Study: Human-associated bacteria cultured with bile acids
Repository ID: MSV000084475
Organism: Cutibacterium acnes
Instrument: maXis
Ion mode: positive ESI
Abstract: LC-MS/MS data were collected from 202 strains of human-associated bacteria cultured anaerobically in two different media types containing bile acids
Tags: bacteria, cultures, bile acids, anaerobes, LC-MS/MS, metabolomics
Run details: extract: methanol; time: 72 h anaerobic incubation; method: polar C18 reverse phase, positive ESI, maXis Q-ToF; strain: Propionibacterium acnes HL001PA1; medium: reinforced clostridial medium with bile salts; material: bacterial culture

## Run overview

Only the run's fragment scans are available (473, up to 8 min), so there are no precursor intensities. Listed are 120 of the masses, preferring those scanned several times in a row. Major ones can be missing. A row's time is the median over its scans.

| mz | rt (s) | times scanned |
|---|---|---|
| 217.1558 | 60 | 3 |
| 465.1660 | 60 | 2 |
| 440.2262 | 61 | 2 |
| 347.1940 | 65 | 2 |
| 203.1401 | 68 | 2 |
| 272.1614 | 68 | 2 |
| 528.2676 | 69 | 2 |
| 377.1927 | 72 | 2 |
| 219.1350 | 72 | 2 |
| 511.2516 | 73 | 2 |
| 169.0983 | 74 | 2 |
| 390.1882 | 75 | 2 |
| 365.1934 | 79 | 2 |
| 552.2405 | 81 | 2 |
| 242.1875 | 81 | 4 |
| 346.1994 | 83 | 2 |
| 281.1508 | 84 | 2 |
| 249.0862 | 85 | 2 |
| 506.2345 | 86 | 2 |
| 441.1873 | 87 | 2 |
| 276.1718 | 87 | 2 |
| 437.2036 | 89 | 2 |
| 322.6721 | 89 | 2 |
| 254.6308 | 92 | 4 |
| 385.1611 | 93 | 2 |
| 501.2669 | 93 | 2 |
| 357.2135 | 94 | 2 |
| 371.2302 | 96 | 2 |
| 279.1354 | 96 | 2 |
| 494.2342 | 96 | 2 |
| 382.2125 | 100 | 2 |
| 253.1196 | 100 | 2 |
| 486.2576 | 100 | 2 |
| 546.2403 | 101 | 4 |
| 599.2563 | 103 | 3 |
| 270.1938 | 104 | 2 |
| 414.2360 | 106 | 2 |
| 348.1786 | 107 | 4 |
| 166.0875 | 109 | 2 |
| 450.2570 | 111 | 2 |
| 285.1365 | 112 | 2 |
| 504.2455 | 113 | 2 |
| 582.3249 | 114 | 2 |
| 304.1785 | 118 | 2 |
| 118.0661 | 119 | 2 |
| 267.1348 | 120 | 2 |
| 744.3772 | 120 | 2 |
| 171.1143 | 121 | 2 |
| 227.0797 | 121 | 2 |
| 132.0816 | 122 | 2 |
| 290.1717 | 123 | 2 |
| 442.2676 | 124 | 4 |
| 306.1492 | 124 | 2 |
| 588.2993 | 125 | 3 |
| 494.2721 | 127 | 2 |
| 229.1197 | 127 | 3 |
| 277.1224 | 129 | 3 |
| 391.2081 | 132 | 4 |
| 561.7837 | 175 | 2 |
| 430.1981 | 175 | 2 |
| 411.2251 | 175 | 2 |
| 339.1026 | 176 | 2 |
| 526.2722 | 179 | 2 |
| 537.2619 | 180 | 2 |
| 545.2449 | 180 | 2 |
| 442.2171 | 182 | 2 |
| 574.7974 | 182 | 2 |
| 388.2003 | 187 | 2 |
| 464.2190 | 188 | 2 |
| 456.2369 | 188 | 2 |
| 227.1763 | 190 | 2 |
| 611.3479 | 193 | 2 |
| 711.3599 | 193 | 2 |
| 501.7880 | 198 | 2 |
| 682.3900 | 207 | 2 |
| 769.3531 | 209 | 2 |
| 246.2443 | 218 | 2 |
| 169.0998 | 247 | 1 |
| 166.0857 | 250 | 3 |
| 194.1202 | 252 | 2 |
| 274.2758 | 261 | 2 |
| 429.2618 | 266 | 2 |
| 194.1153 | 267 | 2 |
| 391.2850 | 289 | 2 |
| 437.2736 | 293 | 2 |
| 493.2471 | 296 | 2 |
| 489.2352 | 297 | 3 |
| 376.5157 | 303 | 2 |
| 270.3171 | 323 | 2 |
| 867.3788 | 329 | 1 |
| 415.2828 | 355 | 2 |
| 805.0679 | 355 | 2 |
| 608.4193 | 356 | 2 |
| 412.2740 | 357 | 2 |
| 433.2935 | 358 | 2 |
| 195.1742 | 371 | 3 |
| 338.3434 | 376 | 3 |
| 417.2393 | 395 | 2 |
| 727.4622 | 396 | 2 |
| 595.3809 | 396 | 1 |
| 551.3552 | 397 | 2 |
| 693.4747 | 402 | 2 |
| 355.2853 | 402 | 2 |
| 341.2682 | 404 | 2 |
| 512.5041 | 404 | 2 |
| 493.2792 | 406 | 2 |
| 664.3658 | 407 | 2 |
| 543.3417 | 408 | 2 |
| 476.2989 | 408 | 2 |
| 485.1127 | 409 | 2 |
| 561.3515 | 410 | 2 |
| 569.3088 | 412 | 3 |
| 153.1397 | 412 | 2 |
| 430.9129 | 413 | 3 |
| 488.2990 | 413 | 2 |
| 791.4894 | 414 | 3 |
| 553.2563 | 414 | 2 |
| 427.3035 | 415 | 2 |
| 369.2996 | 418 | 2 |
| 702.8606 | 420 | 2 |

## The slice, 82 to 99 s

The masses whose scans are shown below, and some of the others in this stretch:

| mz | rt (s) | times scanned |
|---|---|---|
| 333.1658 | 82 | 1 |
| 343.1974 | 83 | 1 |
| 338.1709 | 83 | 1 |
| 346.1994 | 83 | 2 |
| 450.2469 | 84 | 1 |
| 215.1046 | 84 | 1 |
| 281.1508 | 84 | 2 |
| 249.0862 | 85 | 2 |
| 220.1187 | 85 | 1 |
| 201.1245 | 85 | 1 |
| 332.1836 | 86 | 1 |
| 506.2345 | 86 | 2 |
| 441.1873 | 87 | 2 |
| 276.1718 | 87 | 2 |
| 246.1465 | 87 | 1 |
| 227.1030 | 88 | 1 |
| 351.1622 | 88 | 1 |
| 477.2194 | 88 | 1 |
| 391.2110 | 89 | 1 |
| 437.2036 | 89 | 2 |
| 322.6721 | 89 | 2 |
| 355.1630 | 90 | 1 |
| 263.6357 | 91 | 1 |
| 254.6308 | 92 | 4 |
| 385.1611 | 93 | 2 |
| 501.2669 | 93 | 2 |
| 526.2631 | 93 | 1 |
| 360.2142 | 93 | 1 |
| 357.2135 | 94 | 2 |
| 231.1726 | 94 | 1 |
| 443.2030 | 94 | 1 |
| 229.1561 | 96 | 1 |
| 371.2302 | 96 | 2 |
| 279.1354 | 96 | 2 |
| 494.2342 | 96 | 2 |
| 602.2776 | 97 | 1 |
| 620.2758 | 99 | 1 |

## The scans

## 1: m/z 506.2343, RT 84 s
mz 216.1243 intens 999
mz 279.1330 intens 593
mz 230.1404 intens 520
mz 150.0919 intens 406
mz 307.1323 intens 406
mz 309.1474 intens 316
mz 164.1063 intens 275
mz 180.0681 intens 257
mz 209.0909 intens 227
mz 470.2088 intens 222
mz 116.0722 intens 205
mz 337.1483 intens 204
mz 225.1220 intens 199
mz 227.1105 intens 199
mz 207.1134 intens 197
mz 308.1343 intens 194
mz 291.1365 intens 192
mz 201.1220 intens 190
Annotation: Tentative composition C21H36N3O11+. A better scan would help confirm this.
Peaks: 337.1483 C14H25O9+ | 309.1474 C20H21O3+ | 279.1330 C14H19N2O4+ | 230.1404 C14H18N2O+• | 225.1220 C11H17N2O3+ | 216.1243 C10H18NO4+ | 209.0909 C10H13N2O3+ | 207.1134 C11H15N2O2+ | 180.0681 C12H8N2+• | 164.1063 C10H14NO+ | 150.0919 C9H12NO+

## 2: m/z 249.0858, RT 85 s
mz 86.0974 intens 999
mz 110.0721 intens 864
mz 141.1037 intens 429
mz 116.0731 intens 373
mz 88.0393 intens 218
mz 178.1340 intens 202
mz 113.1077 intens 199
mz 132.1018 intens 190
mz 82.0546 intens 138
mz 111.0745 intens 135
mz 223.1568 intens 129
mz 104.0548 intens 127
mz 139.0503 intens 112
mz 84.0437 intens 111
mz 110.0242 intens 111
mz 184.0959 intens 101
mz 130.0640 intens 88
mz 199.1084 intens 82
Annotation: Tentative composition C10H14N2NaO4+. A better scan would help confirm this.
Possible structures for C10H14N2O4 [M+Na]+ (probability): Carbidopa, CC(Cc1ccc(O)c(O)c1)(NN)C(=O)O (24%) | Porphobilinogen, NCc1[nH]cc(CCC(=O)O)c1CC(=O)O (5%) | something else (71%)
Peaks: 184.0959 C9H14NO3+ | 139.0503 C6H7N2O2+ | 113.1077 C6H13N2+ | 110.0242 C5H4NO2+ | 88.0393 C3H6NO2+ | 86.0974 C5H12N+ | 84.0437 C4H6NO+

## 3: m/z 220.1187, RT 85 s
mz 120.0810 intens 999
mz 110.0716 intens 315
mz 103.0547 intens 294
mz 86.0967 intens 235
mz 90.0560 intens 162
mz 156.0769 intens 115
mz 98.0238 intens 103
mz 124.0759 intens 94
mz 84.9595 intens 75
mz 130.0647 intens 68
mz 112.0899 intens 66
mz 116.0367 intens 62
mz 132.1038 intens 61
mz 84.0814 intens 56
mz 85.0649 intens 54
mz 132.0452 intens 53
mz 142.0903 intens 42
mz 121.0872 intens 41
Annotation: Ion C9H18NO5+, likely [M+H]+ of C9H17NO5; structure open. A better scan would help confirm this.
Peaks: 132.0452 C8H6NO+ | 130.0647 C9H8N+ | 124.0759 C7H10NO+ | 120.0810 C8H10N+ | 103.0547 C8H7+ | 98.0238 C4H4NO2+ | 86.0967 C5H12N+ | 85.0649 C5H9O+ | 84.0814 C5H10N+

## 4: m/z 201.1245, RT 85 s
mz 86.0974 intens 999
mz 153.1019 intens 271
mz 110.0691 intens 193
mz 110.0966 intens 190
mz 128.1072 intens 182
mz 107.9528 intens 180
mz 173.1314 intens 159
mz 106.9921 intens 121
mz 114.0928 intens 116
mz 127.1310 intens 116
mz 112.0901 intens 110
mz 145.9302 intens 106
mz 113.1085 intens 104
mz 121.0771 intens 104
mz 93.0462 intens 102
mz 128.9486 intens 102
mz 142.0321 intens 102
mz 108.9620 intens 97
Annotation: Tentative composition C9H17N2O3+. A better scan would help confirm this.

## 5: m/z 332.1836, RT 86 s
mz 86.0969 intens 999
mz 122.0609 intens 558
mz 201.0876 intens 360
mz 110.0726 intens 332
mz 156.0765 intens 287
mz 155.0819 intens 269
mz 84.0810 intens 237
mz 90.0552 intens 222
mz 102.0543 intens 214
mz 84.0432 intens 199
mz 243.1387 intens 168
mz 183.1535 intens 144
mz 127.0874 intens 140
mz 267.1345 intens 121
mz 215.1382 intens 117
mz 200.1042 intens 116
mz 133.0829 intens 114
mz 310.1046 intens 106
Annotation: Ion C14H26N3O6+, likely [M+H]+ of C14H25N3O6; structure open. A better scan would help confirm this.
Peaks: 267.1345 C13H19N2O4+ | 215.1382 C10H19N2O3+ | 201.0876 C8H13N2O4+ | 156.0765 C6H10N3O2+ | 155.0819 C7H11N2O2+ | 127.0874 C6H11N2O+ | 122.0609 C7H8NO+ | 102.0543 C4H8NO2+ | 90.0552 C3H8NO2+ | 86.0969 C5H12N+ | 84.0810 C5H10N+

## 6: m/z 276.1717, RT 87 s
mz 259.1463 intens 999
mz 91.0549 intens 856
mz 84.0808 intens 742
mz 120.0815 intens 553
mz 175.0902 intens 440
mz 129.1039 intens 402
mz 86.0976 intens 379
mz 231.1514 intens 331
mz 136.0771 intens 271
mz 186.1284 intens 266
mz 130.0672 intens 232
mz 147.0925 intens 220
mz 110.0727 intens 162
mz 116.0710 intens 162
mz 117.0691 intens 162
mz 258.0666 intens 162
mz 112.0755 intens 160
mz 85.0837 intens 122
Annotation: Tentative composition C15H22N3O2+. A better scan would help confirm this.

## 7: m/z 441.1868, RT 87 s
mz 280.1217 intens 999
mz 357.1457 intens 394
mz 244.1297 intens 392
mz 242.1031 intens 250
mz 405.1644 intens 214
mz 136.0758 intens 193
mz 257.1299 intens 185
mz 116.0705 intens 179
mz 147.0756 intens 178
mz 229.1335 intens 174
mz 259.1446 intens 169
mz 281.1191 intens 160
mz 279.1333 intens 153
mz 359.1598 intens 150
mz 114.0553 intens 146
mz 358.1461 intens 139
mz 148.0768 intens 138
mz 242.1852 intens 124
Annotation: Ion C20H29N2O9+, likely [M+H]+ of C20H28N2O9; structure open. Class: Carboxylic acids and derivatives. A better scan would help confirm this.
Possible structures for C20H28N2O9 [M+H]+ (probability): O=C(CNC(Cc1ccc(O)cc1)C(=O)N1CCCC1C(=O)O)C(O)C(O)C(O)CO (in silico) (6%) | O=C(O)C1CCCN1C(=O)C(Cc1ccc(O)cc1)NCC1(O)OC(CO)C(O)C1O (in silico) (5%) | something else (89%)
Peaks: 405.1644 C20H25N2O7+ | 359.1598 C19H23N2O5+ | 357.1457 C19H21N2O5+ | 280.1217 C17H16N2O2+• | 279.1333 C14H19N2O4+ | 259.1446 C15H19N2O2+ | 257.1299 C15H17N2O2+ | 242.1031 C11H16NO5+ | 229.1335 C14H17N2O+ | 147.0756 C5H11N2O3+ | 136.0758 C8H10NO+ | 116.0705 C5H10NO2+ | 114.0553 C5H8NO2+

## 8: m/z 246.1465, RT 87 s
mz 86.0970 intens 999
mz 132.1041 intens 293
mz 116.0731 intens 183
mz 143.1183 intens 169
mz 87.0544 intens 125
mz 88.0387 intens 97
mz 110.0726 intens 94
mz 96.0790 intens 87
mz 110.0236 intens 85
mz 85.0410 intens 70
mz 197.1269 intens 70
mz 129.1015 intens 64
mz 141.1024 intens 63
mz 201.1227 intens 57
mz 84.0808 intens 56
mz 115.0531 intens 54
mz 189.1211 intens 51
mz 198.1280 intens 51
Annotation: Ion C10H20N3O4+, likely [M+H]+ of C10H19N3O4; structure open. A better scan would help confirm this.
Possible structures for C10H19N3O4 [M+H]+ (probability): Gly-Gly-Ile, CCC(C)C(NC(=O)CNC(=O)CN)C(=O)O (16%) | Gly-Gly-Leu, CC(C)CC(NC(=O)CNC(=O)CN)C(=O)O (7%) | Gly-Leu-Gly, CC(C)CC(NC(=O)CN)C(=O)NCC(=O)O (6%) | something else (71%)
Peaks: 201.1227 C9H17N2O3+ | 143.1183 C7H15N2O+ | 141.1024 C7H13N2O+ | 129.1015 C6H13N2O+ | 110.0236 C5H4NO2+ | 88.0387 C3H6NO2+ | 87.0544 C3H7N2O+ | 86.0970 C5H12N+ | 84.0808 C5H10N+

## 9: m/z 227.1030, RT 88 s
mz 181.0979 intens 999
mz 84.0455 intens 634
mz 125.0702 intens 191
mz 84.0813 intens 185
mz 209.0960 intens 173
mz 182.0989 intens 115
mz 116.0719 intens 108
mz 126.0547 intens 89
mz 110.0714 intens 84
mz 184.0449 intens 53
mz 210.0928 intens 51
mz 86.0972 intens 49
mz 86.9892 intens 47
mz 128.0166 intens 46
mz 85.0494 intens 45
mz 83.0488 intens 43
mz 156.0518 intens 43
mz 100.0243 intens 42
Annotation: The ion is C10H15N2O4+. Class: Carboxylic acids and derivatives. A better scan would help confirm this.
Peaks: 181.0979 C9H13N2O2+ | 126.0547 C6H8NO2+ | 125.0702 C6H9N2O+ | 86.0972 C5H12N+ | 84.0813 C5H10N+ | 83.0488 C5H7O+

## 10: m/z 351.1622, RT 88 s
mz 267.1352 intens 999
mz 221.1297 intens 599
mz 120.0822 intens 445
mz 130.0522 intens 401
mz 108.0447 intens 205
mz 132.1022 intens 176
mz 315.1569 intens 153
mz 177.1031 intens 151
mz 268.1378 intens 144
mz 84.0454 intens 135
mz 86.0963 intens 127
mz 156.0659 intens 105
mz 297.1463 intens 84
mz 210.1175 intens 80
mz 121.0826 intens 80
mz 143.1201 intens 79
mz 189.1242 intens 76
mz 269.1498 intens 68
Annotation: By mass alone: 156.0659 C7H10NO3+, 132.1022 C6H14NO2+, 108.0447 C6H6NO+, 86.0963 C5H12N+.

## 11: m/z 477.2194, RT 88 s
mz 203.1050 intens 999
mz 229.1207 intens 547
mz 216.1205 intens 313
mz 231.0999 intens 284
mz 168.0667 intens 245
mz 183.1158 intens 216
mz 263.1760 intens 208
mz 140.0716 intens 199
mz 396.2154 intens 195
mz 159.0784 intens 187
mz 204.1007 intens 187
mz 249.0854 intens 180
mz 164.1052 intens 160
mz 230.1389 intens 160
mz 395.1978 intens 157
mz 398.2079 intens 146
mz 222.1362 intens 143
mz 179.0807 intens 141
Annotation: Ion C19H33N4O10+, likely [M+H]+ of C19H32N4O10; structure open. A better scan would help confirm this.
Peaks: 263.1760 C15H23N2O2+ | 231.0999 C12H13N3O2+• | 230.1389 C11H20NO4+ | 229.1207 C13H15N3O+• | 222.1362 C12H18N2O2+• | 203.1050 C11H13N3O+• | 183.1158 C14H15+ | 179.0807 C9H11N2O2+ | 159.0784 C9H9N3+•

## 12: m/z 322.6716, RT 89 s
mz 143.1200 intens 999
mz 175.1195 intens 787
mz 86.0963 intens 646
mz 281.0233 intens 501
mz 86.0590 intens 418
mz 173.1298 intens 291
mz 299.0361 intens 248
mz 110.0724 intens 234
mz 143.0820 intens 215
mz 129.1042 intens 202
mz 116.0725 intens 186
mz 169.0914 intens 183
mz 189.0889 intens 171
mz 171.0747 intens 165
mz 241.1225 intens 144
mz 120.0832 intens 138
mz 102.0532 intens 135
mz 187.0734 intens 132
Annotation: By mass alone: 86.0963 C5H12N+.

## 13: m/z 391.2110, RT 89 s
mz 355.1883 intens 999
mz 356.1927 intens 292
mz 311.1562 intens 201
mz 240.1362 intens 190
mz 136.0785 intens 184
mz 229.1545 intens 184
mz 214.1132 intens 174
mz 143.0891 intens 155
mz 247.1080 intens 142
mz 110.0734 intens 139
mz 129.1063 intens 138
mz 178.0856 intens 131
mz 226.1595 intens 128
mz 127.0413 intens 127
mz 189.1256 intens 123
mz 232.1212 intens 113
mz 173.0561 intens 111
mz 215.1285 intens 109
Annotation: Mass differences fit 2 H2O to 355.1883.

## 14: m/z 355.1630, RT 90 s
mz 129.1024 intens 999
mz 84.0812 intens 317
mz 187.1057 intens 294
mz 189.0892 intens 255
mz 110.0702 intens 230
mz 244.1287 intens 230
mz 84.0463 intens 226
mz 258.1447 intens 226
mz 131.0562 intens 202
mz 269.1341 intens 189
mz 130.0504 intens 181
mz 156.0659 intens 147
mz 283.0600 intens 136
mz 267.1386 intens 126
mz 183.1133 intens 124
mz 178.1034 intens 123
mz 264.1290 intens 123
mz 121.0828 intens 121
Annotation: Tentative composition C18H24N2NaO4+.
Peaks: 267.1386 C18H19O2+ | 189.0892 C10H14NaO2+ | 187.1057 C6H16N2NaO3+ | 156.0659 C7H10NO3+ | 130.0504 C5H8NO3+ | 129.1024 C6H13N2O+ | 84.0812 C5H10N+

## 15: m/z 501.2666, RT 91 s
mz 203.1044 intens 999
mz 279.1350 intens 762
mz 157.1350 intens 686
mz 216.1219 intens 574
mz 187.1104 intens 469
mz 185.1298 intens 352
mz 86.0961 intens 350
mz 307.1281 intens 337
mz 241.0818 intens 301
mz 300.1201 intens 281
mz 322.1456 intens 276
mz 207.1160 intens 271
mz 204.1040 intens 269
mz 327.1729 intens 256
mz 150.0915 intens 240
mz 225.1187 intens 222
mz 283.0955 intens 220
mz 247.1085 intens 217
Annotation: Ion C21H37N6O8+, likely [M+H]+ of C21H36N6O8; structure open.
Peaks: 307.1281 C15H19N2O5+ | 279.1350 C14H19N2O4+ | 247.1085 C13H15N2O3+ | 225.1187 C6H17N4O5+ | 207.1160 C16H15+ | 203.1044 C9H11N6+ | 187.1104 C11H13N3+• | 150.0915 C9H12NO+ | 86.0961 C5H12N+

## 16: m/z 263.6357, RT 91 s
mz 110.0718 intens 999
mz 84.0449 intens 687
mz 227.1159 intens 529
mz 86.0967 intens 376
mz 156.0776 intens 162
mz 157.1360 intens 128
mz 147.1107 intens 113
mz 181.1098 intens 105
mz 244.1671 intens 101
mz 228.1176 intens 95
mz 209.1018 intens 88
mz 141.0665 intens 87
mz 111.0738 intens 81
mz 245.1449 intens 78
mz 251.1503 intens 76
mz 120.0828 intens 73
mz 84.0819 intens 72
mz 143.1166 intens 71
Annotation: Unknown.

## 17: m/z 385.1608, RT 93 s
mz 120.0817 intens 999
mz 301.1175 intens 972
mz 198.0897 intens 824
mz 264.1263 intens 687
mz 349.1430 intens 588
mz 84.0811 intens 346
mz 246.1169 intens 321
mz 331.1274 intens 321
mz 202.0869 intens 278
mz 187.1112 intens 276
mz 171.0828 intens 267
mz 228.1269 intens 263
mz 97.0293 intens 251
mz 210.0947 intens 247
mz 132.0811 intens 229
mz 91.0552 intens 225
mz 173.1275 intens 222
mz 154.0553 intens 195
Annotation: Tentative composition C17H25N2O8+. A better scan would help confirm this.
Peaks: 331.1274 C17H19N2O5+ | 301.1175 C16H17N2O4+ | 228.1269 C14H16N2O+• | 202.0869 C12H12NO2+ | 198.0897 C10H14O4+• | 187.1112 C13H15O+ | 173.1275 C8H17N2O2+ | 132.0811 C9H10N+ | 120.0817 C8H10N+ | 97.0293 C5H5O2+ | 91.0552 C7H7+ | 84.0811 C5H10N+

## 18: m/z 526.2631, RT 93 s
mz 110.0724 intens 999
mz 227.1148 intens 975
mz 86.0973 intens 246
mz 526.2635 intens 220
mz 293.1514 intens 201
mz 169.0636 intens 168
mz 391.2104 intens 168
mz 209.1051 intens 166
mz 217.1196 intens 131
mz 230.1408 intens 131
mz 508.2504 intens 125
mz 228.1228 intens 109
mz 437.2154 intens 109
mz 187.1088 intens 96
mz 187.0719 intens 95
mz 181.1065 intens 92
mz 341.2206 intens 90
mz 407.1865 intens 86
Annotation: [M+H]+ of C22H35N7O8; a weak lead is CC(C)CC(NC(=O)CNC(=O)C(N)CCC(=O)O)C(=O)NC(Cc1cnc[nH]1)C(=O)NC(C)C(=O)O or something close to it. Class: Polypeptides.
Possible structures for C22H35N7O8 [M+H]+ (probability): CC(C)CC(NC(=O)CNC(=O)C(N)CCC(=O)O)C(=O)NC(Cc1cnc[nH]1)C(=O)NC(C)C(=O)O (13%) | something else (87%)
Peaks: 526.2635 C22H36N7O8+ (precursor) | 508.2504 C22H34N7O7+ | 437.2154 C19H29N6O6+ | 407.1865 C14H27N6O8+ | 230.1408 C12H16N5+ | 228.1228 C11H18NO4+ | 227.1148 C9H15N4O3+ | 217.1196 C10H13N6+ | 209.1051 C11H15NO3+• | 181.1065 C7H17O5+ | 169.0636 C10H7N3+• | 86.0973 C5H12N+

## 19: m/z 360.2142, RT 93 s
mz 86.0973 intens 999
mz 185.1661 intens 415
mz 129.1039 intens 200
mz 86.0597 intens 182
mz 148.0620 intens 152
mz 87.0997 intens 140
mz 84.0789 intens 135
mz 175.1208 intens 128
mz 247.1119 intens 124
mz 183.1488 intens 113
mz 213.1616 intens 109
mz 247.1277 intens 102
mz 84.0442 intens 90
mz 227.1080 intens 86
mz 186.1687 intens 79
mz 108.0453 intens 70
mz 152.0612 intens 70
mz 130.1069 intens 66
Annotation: Tentative composition C16H30N3O6+.
Possible structures for C16H29N3O6 [M+H]+ (probability): Leu-Val-Glu, CC(C)CC(N)C(=O)NC(C(=O)NC(CCC(=O)O)C(=O)O)C(C)C (32%) | Ile-Val-Glu, CCC(C)C(N)C(=O)NC(C(=O)NC(CCC(=O)O)C(=O)O)C(C)C (7%) | Val-Ile-Glu, CCC(C)C(NC(=O)C(N)C(C)C)C(=O)NC(CCC(=O)O)C(=O)O (5%) | something else (56%)
Peaks: 247.1277 C10H19N2O5+ | 227.1080 C15H15O2+ | 183.1488 C10H19N2O+ | 108.0453 C6H6NO+ | 86.0973 C5H12N+ | 86.0597 C4H8NO+ | 84.0442 C4H6NO+

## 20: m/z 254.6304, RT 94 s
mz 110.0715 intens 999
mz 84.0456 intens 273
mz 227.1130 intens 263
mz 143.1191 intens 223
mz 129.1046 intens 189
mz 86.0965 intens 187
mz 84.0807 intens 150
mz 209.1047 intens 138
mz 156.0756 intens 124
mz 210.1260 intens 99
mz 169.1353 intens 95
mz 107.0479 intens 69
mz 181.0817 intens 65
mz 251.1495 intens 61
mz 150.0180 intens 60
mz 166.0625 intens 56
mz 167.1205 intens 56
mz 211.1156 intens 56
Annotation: Not annotated.

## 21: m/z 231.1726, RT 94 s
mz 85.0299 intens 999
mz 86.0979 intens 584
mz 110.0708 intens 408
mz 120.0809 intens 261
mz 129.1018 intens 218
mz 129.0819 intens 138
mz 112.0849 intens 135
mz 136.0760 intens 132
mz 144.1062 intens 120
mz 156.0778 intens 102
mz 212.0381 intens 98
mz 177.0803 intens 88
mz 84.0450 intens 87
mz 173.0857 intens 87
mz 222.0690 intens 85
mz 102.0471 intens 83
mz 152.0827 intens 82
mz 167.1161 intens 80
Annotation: By mass alone: 84.0450 C4H6NO+.

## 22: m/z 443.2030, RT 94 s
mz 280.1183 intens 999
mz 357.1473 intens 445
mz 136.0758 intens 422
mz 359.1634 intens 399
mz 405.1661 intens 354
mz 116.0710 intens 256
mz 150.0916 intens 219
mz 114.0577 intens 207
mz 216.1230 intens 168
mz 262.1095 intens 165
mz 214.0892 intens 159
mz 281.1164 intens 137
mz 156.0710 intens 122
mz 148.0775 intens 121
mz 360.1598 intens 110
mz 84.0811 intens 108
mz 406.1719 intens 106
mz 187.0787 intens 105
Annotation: Tentative composition C20H31N2O9+.
Possible structures for C20H30N2O9 [M+H]+ (probability): CC(C)C(NC(=O)C(Cc1ccc(O)cc1)NCC(=O)C(O)C(O)C(O)CO)C(=O)O (in silico) (6%) | CC(C)C(NC(=O)C(Cc1ccc(O)cc1)NCC1(O)OC(CO)C(O)C1O)C(=O)O (in silico) (5%) | something else (89%)
Peaks: 281.1164 C18H17O3+ | 280.1183 C14H18NO5+ | 262.1095 C17H14N2O+• | 216.1230 C10H18NO4+ | 150.0916 C9H12NO+ | 136.0758 C8H10NO+ | 116.0710 C5H10NO2+ | 84.0811 C5H10N+

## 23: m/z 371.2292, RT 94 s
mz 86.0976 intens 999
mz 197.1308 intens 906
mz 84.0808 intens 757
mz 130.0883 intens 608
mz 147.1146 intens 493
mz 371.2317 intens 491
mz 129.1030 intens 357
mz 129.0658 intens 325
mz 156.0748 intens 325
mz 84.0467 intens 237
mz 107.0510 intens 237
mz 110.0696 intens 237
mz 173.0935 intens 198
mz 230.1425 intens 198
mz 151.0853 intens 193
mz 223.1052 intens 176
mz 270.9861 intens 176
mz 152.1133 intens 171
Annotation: The ion is C17H31N4O5+.

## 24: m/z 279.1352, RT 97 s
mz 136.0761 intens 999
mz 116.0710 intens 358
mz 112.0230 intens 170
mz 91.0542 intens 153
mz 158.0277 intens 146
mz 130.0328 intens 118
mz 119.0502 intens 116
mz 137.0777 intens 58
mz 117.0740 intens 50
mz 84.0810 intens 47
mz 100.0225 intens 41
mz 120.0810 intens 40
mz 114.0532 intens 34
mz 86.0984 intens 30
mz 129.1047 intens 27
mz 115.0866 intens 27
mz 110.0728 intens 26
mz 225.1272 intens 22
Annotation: Ion C14H19N2O4+, likely [M+H]+ of C14H18N2O4; structure open. Class: Carboxylic acids and derivatives. A better scan would help confirm this.
Peaks: 136.0761 C8H10NO+ | 120.0810 C8H10N+ | 116.0710 C5H10NO2+ | 91.0542 C7H7+ | 84.0810 C5H10N+

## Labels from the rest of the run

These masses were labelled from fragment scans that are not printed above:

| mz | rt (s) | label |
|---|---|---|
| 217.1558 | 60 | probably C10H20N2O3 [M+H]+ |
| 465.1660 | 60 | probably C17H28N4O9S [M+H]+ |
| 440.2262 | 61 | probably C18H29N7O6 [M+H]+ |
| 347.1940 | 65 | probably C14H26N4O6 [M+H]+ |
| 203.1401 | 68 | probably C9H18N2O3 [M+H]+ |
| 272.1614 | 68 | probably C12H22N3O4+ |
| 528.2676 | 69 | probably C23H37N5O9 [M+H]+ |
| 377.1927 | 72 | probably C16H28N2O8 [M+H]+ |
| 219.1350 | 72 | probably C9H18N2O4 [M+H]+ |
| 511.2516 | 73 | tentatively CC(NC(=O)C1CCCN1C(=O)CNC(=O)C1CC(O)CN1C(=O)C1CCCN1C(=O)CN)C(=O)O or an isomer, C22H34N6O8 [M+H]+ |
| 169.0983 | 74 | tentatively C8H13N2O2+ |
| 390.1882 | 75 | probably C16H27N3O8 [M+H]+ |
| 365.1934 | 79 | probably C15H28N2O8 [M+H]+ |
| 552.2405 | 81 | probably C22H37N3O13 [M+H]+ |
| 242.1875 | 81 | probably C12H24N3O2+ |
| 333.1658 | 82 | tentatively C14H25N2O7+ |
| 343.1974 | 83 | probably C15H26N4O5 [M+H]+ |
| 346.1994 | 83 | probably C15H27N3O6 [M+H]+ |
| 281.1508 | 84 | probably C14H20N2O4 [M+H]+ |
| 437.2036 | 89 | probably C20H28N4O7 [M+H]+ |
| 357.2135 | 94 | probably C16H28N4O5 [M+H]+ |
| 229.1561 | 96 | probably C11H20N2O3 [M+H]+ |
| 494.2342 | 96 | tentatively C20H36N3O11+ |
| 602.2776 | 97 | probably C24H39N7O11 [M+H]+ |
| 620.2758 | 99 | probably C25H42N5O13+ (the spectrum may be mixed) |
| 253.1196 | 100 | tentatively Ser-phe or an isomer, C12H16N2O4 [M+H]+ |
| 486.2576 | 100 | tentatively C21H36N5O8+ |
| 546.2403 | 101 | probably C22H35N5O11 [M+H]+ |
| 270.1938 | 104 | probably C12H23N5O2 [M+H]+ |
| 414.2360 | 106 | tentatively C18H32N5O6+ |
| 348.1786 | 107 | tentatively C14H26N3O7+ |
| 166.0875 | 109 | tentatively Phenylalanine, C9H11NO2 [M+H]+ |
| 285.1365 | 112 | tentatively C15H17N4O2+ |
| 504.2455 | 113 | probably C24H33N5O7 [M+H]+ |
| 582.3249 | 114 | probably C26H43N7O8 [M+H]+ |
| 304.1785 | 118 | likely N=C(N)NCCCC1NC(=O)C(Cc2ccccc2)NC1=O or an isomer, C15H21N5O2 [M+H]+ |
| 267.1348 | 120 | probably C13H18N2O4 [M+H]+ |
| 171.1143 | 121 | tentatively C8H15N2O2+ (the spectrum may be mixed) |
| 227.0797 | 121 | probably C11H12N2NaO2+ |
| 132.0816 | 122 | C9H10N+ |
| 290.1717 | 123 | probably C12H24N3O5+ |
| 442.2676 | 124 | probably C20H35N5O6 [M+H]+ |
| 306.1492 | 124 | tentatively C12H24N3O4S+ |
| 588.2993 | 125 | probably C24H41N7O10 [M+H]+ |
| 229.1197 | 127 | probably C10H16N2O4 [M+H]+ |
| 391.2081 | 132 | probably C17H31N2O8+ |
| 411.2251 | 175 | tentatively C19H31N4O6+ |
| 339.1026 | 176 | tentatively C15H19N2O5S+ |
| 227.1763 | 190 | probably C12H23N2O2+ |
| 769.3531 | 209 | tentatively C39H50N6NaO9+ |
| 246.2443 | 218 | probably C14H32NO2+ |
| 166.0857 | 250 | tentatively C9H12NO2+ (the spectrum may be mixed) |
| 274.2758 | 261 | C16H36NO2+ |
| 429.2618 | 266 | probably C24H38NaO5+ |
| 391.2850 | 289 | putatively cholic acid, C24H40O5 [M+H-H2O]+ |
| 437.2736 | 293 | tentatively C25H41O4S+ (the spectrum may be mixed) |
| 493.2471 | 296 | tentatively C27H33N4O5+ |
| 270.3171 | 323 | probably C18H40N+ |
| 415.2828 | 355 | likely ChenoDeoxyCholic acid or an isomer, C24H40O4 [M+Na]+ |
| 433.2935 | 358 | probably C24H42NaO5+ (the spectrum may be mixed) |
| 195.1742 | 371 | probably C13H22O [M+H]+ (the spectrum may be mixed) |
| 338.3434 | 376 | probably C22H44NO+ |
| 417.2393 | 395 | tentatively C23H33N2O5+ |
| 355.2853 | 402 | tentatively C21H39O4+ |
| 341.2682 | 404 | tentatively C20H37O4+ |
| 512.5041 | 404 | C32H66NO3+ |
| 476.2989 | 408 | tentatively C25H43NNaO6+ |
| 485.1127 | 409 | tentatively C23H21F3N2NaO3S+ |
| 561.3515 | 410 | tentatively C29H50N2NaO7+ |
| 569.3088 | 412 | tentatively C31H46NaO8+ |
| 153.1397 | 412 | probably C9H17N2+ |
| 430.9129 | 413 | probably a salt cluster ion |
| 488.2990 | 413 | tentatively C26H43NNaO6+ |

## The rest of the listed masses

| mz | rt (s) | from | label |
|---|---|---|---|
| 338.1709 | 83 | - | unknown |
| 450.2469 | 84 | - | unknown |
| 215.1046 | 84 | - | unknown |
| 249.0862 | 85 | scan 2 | tentatively C10H14N2NaO4+ |
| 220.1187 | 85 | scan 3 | probably C9H17NO5 [M+H]+ |
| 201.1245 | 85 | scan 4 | tentatively C9H17N2O3+ |
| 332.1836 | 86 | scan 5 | probably C14H25N3O6 [M+H]+ |
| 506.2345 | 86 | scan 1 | tentatively C21H36N3O11+ |
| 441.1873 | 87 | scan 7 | probably C20H28N2O9 [M+H]+ |
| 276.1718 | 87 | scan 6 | tentatively C15H22N3O2+ |
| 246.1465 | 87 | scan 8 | probably C10H19N3O4 [M+H]+ |
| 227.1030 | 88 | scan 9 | probably C10H15N2O4+ |
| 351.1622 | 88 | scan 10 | unknown |
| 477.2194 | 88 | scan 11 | probably C19H32N4O10 [M+H]+ |
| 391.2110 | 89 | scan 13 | unknown |
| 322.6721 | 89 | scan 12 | unknown |
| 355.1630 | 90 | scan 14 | tentatively C18H24N2NaO4+ |
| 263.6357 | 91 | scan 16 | unknown |
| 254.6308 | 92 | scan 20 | unknown |
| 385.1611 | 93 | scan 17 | tentatively C17H25N2O8+ |
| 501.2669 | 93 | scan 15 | probably C21H36N6O8 [M+H]+ |
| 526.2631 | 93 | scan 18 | tentatively CC(C)CC(NC(=O)CNC(=O)C(N)CCC(=O)O)C(=O)NC(Cc1cnc[nH]1)C(=O)NC(C)C(=O)O or an isomer, C22H35N7O8 [M+H]+ |
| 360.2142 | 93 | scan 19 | tentatively C16H30N3O6+ |
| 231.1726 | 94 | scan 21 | unknown |
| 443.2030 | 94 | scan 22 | tentatively C20H31N2O9+ |
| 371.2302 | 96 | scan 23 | probably C17H31N4O5+ |
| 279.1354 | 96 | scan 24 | probably C14H18N2O4 [M+H]+ |
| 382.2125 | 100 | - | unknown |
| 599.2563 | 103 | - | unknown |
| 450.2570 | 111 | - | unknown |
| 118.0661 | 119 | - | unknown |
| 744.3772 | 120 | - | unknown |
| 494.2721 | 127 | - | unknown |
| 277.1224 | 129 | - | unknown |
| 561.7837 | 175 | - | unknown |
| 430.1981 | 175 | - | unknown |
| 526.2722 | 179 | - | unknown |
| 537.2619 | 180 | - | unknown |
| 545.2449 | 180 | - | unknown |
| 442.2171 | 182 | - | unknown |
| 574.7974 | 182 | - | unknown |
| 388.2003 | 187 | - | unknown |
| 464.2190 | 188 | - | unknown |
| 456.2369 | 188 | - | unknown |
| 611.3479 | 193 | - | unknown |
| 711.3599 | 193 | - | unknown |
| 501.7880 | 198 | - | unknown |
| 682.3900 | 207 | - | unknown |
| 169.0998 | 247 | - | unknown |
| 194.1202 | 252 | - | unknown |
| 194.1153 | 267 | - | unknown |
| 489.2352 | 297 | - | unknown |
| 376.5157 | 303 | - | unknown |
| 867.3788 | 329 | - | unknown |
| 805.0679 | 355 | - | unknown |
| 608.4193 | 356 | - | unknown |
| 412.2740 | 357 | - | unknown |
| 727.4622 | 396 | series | likely an ethoxylated polymer, in a series 44.026 Da apart in neutral mass |
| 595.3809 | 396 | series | likely an ethoxylated polymer, in a series 44.026 Da apart in neutral mass |
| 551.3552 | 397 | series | likely an ethoxylated polymer, in a series 44.026 Da apart in neutral mass |
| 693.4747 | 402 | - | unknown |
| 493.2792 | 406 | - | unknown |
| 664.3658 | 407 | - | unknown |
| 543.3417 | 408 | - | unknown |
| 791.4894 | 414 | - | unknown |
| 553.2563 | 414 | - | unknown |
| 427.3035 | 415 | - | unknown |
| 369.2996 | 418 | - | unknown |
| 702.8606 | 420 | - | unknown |